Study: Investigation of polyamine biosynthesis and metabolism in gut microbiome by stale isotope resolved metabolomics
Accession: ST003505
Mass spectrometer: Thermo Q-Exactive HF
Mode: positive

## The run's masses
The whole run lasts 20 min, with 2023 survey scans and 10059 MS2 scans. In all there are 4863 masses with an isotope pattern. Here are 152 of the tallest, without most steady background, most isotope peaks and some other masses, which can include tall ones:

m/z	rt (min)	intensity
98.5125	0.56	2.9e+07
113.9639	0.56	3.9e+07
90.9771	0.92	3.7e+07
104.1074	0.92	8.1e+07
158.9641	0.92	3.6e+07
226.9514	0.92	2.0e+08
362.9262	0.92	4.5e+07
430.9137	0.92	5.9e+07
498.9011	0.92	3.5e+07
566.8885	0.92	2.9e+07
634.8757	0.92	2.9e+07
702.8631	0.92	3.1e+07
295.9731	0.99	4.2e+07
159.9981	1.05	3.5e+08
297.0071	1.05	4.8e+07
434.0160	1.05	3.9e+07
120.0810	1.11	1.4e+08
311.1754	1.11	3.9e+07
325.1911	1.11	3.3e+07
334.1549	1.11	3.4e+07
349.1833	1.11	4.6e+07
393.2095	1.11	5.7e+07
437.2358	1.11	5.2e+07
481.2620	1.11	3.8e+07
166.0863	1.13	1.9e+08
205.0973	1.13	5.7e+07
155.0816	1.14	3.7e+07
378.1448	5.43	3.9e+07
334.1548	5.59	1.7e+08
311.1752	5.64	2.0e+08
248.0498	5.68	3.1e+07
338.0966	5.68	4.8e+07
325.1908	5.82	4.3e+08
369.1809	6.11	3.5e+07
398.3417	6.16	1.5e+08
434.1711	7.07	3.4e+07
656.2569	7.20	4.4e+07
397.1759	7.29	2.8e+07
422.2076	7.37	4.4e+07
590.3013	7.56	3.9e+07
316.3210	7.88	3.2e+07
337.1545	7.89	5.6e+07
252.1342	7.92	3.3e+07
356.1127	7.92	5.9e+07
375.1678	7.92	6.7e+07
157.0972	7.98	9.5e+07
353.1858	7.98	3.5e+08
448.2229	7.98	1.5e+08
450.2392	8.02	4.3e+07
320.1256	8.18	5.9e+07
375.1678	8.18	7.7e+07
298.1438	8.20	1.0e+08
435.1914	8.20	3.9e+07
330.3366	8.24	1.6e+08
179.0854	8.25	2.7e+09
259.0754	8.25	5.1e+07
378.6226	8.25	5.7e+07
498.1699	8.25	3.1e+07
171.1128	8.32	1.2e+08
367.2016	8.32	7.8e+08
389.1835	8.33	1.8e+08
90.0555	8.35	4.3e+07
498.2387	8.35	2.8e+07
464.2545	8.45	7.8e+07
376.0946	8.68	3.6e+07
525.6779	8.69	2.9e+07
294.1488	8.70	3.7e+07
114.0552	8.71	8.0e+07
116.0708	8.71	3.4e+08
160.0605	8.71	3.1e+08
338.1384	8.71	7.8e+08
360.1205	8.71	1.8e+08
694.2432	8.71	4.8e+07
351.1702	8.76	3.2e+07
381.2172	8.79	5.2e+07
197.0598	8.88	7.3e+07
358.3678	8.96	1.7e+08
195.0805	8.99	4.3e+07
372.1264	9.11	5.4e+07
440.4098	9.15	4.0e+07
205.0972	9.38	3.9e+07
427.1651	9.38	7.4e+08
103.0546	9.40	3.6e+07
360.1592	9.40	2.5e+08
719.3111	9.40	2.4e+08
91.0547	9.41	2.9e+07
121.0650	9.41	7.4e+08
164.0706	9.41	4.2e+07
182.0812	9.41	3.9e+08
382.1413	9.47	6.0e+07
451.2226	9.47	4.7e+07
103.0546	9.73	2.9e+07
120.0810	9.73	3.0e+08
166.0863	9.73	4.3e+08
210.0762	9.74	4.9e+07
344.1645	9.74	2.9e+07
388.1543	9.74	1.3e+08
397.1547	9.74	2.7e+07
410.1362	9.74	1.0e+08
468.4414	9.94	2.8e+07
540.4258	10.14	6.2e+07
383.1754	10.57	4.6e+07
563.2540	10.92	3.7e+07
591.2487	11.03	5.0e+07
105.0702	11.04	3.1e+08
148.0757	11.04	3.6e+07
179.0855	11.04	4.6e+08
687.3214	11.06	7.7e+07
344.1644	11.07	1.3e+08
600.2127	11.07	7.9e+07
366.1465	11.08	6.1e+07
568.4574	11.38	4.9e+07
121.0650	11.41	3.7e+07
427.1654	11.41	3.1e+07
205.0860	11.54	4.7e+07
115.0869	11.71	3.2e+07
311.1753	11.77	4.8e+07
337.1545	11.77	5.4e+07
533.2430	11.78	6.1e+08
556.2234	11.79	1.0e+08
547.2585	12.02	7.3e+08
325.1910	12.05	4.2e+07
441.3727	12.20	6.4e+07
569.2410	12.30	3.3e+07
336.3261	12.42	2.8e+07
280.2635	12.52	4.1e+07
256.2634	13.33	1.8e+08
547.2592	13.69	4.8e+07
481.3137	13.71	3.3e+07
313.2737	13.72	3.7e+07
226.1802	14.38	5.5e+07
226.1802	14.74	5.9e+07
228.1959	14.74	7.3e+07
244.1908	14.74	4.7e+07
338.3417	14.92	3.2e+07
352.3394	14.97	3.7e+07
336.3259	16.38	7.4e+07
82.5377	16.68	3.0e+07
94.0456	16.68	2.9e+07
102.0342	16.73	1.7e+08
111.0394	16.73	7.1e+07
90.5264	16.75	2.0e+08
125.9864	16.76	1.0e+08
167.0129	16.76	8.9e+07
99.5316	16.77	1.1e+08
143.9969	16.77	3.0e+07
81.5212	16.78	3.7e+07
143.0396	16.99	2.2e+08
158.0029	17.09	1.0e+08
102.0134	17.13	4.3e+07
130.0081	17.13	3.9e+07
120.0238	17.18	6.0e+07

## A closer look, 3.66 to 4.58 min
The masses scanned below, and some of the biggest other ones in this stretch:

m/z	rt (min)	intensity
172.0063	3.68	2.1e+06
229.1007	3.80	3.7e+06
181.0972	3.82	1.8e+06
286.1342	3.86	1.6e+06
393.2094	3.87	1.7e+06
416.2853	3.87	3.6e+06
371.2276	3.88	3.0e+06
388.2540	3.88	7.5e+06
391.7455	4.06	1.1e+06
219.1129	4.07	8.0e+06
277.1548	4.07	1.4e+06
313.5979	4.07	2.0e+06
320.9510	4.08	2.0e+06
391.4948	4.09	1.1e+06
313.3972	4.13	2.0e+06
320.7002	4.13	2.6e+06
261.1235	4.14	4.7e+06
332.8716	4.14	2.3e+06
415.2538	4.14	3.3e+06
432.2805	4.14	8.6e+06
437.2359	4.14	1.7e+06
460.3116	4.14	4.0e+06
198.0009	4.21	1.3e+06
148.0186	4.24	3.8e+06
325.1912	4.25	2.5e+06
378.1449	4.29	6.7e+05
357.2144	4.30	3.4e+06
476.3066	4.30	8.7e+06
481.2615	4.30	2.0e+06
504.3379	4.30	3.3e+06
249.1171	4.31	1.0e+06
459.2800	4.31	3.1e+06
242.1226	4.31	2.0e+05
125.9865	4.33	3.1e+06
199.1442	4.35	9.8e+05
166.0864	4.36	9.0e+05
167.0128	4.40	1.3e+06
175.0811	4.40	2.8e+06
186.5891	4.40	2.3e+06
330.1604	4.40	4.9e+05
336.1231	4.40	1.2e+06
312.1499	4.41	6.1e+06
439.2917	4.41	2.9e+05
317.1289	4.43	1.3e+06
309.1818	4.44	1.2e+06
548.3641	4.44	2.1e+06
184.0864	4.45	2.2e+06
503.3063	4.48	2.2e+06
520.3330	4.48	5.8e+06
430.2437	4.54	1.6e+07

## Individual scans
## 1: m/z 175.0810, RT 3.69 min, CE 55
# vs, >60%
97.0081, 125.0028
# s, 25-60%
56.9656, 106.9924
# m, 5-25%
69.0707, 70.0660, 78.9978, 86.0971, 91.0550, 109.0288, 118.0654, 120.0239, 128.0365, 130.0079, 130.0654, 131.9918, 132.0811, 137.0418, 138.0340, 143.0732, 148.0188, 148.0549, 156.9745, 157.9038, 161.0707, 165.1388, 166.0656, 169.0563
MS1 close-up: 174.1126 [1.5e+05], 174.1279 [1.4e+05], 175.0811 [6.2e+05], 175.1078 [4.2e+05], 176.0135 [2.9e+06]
No confident formula. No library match. The spectrum may be mixed.

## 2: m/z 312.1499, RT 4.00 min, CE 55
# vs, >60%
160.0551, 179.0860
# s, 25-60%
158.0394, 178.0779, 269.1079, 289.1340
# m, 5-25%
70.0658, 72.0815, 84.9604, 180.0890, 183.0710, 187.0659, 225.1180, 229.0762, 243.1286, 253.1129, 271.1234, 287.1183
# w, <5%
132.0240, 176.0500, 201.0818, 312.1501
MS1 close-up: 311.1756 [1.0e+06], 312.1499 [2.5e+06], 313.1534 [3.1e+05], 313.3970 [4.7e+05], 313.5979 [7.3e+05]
Small ions: 72.0815 C4H10N+, 70.0658 C4H8N+. No confident formula. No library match.

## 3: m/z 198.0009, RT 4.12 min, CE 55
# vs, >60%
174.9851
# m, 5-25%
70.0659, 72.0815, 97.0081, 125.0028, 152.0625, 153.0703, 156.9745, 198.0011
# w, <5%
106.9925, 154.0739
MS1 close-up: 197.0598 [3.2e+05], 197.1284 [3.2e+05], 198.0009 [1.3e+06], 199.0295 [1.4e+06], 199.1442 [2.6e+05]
No confident formula. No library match.

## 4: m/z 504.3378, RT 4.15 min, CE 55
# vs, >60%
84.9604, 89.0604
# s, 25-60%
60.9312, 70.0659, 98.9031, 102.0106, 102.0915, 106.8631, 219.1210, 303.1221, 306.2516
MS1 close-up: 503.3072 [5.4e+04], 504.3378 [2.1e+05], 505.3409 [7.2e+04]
The ion is C22H50NO11+. A better scan would help confirm this.

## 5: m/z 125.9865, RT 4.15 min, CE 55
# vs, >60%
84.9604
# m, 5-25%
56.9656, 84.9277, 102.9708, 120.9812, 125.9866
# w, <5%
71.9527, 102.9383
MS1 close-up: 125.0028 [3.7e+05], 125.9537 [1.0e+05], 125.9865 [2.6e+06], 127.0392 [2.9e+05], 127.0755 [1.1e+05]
Probably not a sample metabolite as such: calcium adduct ion, CaC3H4NO2+.

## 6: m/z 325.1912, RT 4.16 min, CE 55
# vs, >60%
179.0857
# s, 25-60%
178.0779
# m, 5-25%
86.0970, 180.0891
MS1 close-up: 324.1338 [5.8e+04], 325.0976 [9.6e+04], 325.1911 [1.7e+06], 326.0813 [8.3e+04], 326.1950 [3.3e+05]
The ion is C20H25N2O2+. Likely class: Fluorenes.
Peak assignments:
- 86.0970 = C5H12N+
- 178.0779 = C14H10+•
- 179.0857 = C14H11+

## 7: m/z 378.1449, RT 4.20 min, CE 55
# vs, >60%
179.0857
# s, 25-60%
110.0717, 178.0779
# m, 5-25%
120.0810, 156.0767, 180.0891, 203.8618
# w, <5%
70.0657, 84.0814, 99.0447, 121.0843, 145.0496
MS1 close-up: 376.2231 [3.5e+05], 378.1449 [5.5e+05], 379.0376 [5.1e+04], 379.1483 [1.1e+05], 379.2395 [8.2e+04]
Ion C21H20N3O4+, likely [M+H]+ of C21H19N3O4; structure open.
Peak assignments:
- 70.0657 = C4H8N+
- 84.0814 = C5H10N+
- 99.0447 = C5H7O2+
- 110.0717 = C5H8N3+
- 120.0810 = C8H10N+
- 145.0496 = C6H9O4+
- 156.0767 = C6H10N3O2+
- 178.0779 = C14H10+•
- 179.0857 = C14H11+
Chance of each structure for C21H19N3O4 [M+H]+:
- O=C(NC(Cc1cnc[nH]1)C(=O)O)OCC1c2ccccc2-c2ccccc21 54%
- NC(Cc1cnc[nH]1)(C(=O)O)C(=O)OCC1c2ccccc2-c2ccccc21 4%
- O=C(NC(Cc1ccn[nH]1)C(=O)O)OCC1c2ccccc2-c2ccccc21 4%
- O=C(NC(Cn1cccn1)C(=O)O)OCC1c2ccccc2-c2ccccc21 3%
- something else 35%

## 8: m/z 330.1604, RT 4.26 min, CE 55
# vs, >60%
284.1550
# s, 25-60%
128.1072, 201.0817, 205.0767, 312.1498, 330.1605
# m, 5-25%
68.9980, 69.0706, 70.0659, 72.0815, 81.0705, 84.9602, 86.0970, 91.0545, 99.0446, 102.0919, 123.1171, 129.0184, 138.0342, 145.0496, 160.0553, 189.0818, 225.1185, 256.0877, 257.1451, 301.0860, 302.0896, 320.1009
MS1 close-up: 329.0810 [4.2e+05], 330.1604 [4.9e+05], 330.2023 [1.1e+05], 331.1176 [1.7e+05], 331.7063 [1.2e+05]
Mass differences fit H2O to 312.1498, CH2O2 to 284.1550. Small ions: 129.0184 C5H5O4+, 128.1072 C7H14NO+, 123.1171 C9H15+, 102.0919 C5H12NO+, 99.0446 C5H7O2+, 91.0545 C7H7+, 86.0970 C5H12N+, 81.0705 C6H9+, 69.0706 C5H9+. No confident formula. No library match.

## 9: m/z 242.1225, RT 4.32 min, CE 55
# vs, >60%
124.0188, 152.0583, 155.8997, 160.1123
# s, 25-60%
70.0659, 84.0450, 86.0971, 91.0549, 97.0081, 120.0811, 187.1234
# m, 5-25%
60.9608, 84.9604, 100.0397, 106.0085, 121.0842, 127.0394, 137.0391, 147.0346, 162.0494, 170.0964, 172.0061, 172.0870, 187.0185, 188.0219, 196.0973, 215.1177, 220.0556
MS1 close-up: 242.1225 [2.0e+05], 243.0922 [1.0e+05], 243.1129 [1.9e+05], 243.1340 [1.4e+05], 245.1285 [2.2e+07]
Small ions: 120.0811 C8H10N+, 100.0397 C4H6NO2+, 91.0549 C7H7+, 86.0971 C5H12N+, 84.0450 C4H6NO+. No confident formula. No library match.

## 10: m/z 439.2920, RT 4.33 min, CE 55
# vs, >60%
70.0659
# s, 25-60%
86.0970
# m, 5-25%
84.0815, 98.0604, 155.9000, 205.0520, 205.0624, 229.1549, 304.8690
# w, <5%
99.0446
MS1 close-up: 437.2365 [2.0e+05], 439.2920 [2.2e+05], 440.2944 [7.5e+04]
Ion C22H39N4O5+, likely [M+H]+ of C22H38N4O5; structure open. Likely class: Polypeptides.
Peak assignments:
- 70.0659 = C4H8N+
- 84.0815 = C5H10N+
- 86.0970 = C5H12N+
- 98.0604 = C5H8NO+
- 99.0446 = C5H7O2+
- 205.0624 = C10H9N2O3+
- 229.1549 = C11H21N2O3+
Chance of each structure for C22H38N4O5 [M+H]+:
- CC(C)CC(N)C(=O)N1CCCC1C(=O)N1CCCC1C(=O)NC(CC(C)C)C(=O)O 5%
- CCC(C)C(N)C(=O)N1CCCC1C(=O)N1CCCC1C(=O)NC(C(=O)O)C(C)CC (in silico) 4%
- CCC(C)C(NC(=O)C1CCCN1C(=O)C1CCCN1C(=O)C(N)CC(C)C)C(=O)O (in silico) 4%
- something else 87%

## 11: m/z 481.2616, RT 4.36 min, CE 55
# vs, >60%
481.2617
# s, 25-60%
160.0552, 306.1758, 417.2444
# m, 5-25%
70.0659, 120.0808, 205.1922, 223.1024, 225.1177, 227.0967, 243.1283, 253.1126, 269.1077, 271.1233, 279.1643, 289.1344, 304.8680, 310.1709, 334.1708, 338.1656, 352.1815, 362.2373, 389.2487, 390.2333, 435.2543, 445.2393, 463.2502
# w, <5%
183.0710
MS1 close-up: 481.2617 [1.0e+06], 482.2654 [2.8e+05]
Small ions: 120.0808 C8H10N+. No confident formula. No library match.

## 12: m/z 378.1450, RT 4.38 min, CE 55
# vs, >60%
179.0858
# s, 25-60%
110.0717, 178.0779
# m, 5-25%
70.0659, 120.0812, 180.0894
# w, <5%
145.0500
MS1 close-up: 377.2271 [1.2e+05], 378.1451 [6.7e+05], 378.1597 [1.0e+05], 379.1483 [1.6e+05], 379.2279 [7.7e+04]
Ion C21H20N3O4+, likely [M+H]+ of C21H19N3O4; structure open.
Peak assignments:
- 70.0659 = C4H8N+
- 110.0717 = C5H8N3+
- 120.0812 = C8H10N+
- 145.0500 = C6H9O4+
- 178.0779 = C14H10+•
- 179.0858 = C14H11+
Chance of each structure for C21H19N3O4 [M+H]+:
- O=C(NC(Cc1cnc[nH]1)C(=O)O)OCC1c2ccccc2-c2ccccc21 54%
- NC(Cc1cnc[nH]1)(C(=O)O)C(=O)OCC1c2ccccc2-c2ccccc21 4%
- O=C(NC(Cc1ccn[nH]1)C(=O)O)OCC1c2ccccc2-c2ccccc21 4%
- O=C(NC(Cn1cccn1)C(=O)O)OCC1c2ccccc2-c2ccccc21 3%
- something else 35%

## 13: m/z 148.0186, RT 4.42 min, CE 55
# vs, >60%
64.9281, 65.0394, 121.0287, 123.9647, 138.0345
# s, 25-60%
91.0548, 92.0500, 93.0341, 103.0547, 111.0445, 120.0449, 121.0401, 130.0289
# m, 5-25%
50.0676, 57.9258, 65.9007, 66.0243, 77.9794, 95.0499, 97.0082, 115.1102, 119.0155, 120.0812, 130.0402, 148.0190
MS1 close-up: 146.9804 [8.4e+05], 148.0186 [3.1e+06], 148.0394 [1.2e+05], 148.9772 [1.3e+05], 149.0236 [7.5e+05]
No confident formula. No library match.

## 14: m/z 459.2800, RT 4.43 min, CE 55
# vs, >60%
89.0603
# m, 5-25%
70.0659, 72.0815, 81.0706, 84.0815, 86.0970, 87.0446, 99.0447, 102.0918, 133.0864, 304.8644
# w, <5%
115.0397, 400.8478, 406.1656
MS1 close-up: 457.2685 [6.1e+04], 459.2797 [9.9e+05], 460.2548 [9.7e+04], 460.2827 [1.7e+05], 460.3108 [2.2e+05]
Small ions: 133.0864 C6H13O3+, 102.0918 C5H12NO+, 99.0447 C5H7O2+, 89.0603 C4H9O2+, 87.0446 C4H7O2+, 86.0970 C5H12N+, 84.0815 C5H10N+, 81.0706 C6H9+, 72.0815 C4H10N+. No confident formula. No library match.

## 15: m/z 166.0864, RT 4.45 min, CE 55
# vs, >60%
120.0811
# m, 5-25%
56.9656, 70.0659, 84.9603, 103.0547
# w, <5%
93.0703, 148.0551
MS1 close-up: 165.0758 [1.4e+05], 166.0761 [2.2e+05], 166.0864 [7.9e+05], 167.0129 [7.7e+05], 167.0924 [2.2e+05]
Mass differences fit CH2O2 to 120.0811. Small ions: 120.0811 C8H10N+, 103.0547 C8H7+. No confident formula. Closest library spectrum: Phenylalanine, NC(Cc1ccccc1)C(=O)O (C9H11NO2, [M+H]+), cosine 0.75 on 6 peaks; too weak to name it.

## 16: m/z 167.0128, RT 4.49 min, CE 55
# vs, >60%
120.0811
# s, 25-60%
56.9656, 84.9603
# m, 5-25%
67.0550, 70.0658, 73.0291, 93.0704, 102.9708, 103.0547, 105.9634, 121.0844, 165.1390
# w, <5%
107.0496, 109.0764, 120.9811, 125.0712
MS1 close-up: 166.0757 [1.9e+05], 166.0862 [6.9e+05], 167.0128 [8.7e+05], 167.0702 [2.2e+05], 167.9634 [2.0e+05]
Small ions: 73.0291 C3H5O2+. No confident formula. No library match.

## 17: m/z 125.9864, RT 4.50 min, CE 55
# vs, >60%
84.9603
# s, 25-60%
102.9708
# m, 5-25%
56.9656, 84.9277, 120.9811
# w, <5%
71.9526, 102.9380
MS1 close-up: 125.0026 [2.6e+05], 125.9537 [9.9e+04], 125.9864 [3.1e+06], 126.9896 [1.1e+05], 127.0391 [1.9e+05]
Probably not a sample metabolite as such: calcium adduct ion, CaC3H4NO2+.

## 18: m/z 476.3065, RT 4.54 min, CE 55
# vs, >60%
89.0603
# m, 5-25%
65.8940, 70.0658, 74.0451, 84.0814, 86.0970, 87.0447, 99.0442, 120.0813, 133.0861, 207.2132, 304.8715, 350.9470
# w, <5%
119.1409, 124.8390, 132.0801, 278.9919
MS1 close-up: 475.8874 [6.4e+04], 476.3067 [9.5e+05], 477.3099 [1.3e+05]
Likely decaethylene glycol, OCCOCCOCCOCCOCCOCCOCCOCCOCCOCCO (C20H42O11, [M+NH4]+). Likely class: Organooxygen compounds.
Peak assignments:
- 87.0447 = C4H7O2+
- 89.0603 = C4H9O2+ from *CCOCCO
- 99.0442 = C5H7O2+
- 133.0861 = C6H13O3+ from *CCOCCOCCO
Chance of each structure for C20H42O11 [M+NH4]+:
- decaethylene glycol, OCCOCCOCCOCCOCCOCCOCCOCCOCCOCCO 77%
- something else 23%

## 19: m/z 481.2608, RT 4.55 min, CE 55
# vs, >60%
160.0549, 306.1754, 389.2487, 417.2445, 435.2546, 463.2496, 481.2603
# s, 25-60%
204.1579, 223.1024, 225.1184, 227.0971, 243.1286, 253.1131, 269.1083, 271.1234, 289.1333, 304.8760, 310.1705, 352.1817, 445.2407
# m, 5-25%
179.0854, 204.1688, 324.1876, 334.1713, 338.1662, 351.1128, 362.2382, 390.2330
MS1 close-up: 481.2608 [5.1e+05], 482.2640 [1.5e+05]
Comes out with scan 18, and the two masses fit one molecule, C20H42O11, as [M+NH4]+ there and [M+Na]+ here. Without that clue: Mass differences fit 2 H2O to 445.2407. No confident formula. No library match.

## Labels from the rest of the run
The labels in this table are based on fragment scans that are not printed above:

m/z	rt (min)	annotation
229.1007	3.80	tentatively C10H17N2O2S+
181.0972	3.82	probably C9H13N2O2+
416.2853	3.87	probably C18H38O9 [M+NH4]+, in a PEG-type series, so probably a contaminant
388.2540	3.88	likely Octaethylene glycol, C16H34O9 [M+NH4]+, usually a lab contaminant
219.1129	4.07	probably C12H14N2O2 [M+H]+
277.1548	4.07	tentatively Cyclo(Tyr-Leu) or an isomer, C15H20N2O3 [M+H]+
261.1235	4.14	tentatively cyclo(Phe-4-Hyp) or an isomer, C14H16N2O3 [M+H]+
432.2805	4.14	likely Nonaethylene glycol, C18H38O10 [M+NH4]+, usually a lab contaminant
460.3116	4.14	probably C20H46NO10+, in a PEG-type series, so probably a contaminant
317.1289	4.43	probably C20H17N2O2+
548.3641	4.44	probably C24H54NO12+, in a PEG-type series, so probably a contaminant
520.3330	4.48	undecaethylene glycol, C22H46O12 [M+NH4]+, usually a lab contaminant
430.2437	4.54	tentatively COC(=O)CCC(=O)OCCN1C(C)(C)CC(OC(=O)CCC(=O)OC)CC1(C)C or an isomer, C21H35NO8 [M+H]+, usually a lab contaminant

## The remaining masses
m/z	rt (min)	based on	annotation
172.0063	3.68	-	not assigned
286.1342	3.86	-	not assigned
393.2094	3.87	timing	probably [M+Na]+ of the molecule that gives 388.2540 (likely Octaethylene glycol), usually a lab contaminant
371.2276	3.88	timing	probably [M+H]+ of the molecule that gives 388.2540 (likely Octaethylene glycol), usually a lab contaminant
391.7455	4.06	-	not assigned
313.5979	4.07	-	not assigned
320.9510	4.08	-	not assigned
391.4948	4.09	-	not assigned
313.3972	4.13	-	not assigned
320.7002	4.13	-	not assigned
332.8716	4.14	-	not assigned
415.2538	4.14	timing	probably [M+H]+ of the molecule that gives 432.2805 (likely Nonaethylene glycol), usually a lab contaminant
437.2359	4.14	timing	probably [M+Na]+ of the molecule that gives 432.2805 (likely Nonaethylene glycol), usually a lab contaminant
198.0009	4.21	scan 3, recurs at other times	not assigned (perhaps background, or a peak's tail)
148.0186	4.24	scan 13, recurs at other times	not assigned (perhaps background, or a peak's tail)
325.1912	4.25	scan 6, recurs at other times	C20H25N2O2+ (perhaps background, or a peak's tail)
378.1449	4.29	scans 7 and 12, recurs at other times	probably C21H19N3O4 [M+H]+ (perhaps background, or a peak's tail)
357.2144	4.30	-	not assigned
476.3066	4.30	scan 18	likely decaethylene glycol, C20H42O11 [M+NH4]+, usually a lab contaminant
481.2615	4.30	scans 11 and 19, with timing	probably [M+Na]+ of the molecule that gives 476.3066 (likely decaethylene glycol), usually a lab contaminant
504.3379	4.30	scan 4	probably C22H50NO11+, in a PEG-type series, so probably a contaminant
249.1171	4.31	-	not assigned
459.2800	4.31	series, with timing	probably [M+H]+ of the molecule that gives 476.3066 (likely decaethylene glycol), usually a lab contaminant
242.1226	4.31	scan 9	not assigned
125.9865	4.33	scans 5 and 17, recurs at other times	probably a calcium adduct ion (perhaps background, or a peak's tail)
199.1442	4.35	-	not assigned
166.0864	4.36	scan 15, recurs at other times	not assigned (perhaps background, or a peak's tail)
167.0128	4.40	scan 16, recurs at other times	not assigned (perhaps background, or a peak's tail)
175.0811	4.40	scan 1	not assigned
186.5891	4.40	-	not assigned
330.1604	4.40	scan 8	not assigned
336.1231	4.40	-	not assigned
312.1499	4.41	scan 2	not assigned
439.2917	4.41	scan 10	probably C22H38N4O5 [M+H]+
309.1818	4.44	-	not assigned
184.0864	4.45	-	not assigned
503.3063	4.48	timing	probably [M+H]+ of the molecule that gives 520.3330 (undecaethylene glycol), usually a lab contaminant

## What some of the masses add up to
- At 3.88 min, 3 masses probably come from one molecule, likely Octaethylene glycol (C16H34O9), usually a lab contaminant: 388.2540 [M+NH4]+, 371.2276 [M+H]+ and 393.2094 [M+Na]+.
- At 4.14 min, 3 masses probably come from one molecule, likely Nonaethylene glycol (C18H38O10), usually a lab contaminant: 432.2805 [M+NH4]+, 415.2538 [M+H]+ and 437.2359 [M+Na]+.
- At 4.30 min, 3 masses probably come from one molecule, likely decaethylene glycol (C20H42O11), usually a lab contaminant: 476.3066 [M+NH4]+, 459.2800 [M+H]+ and 481.2615 [M+Na]+.
- At 4.48 min, 2 masses probably come from one molecule, undecaethylene glycol (C22H46O12), usually a lab contaminant: 520.3330 [M+NH4]+ and 503.3063 [M+H]+.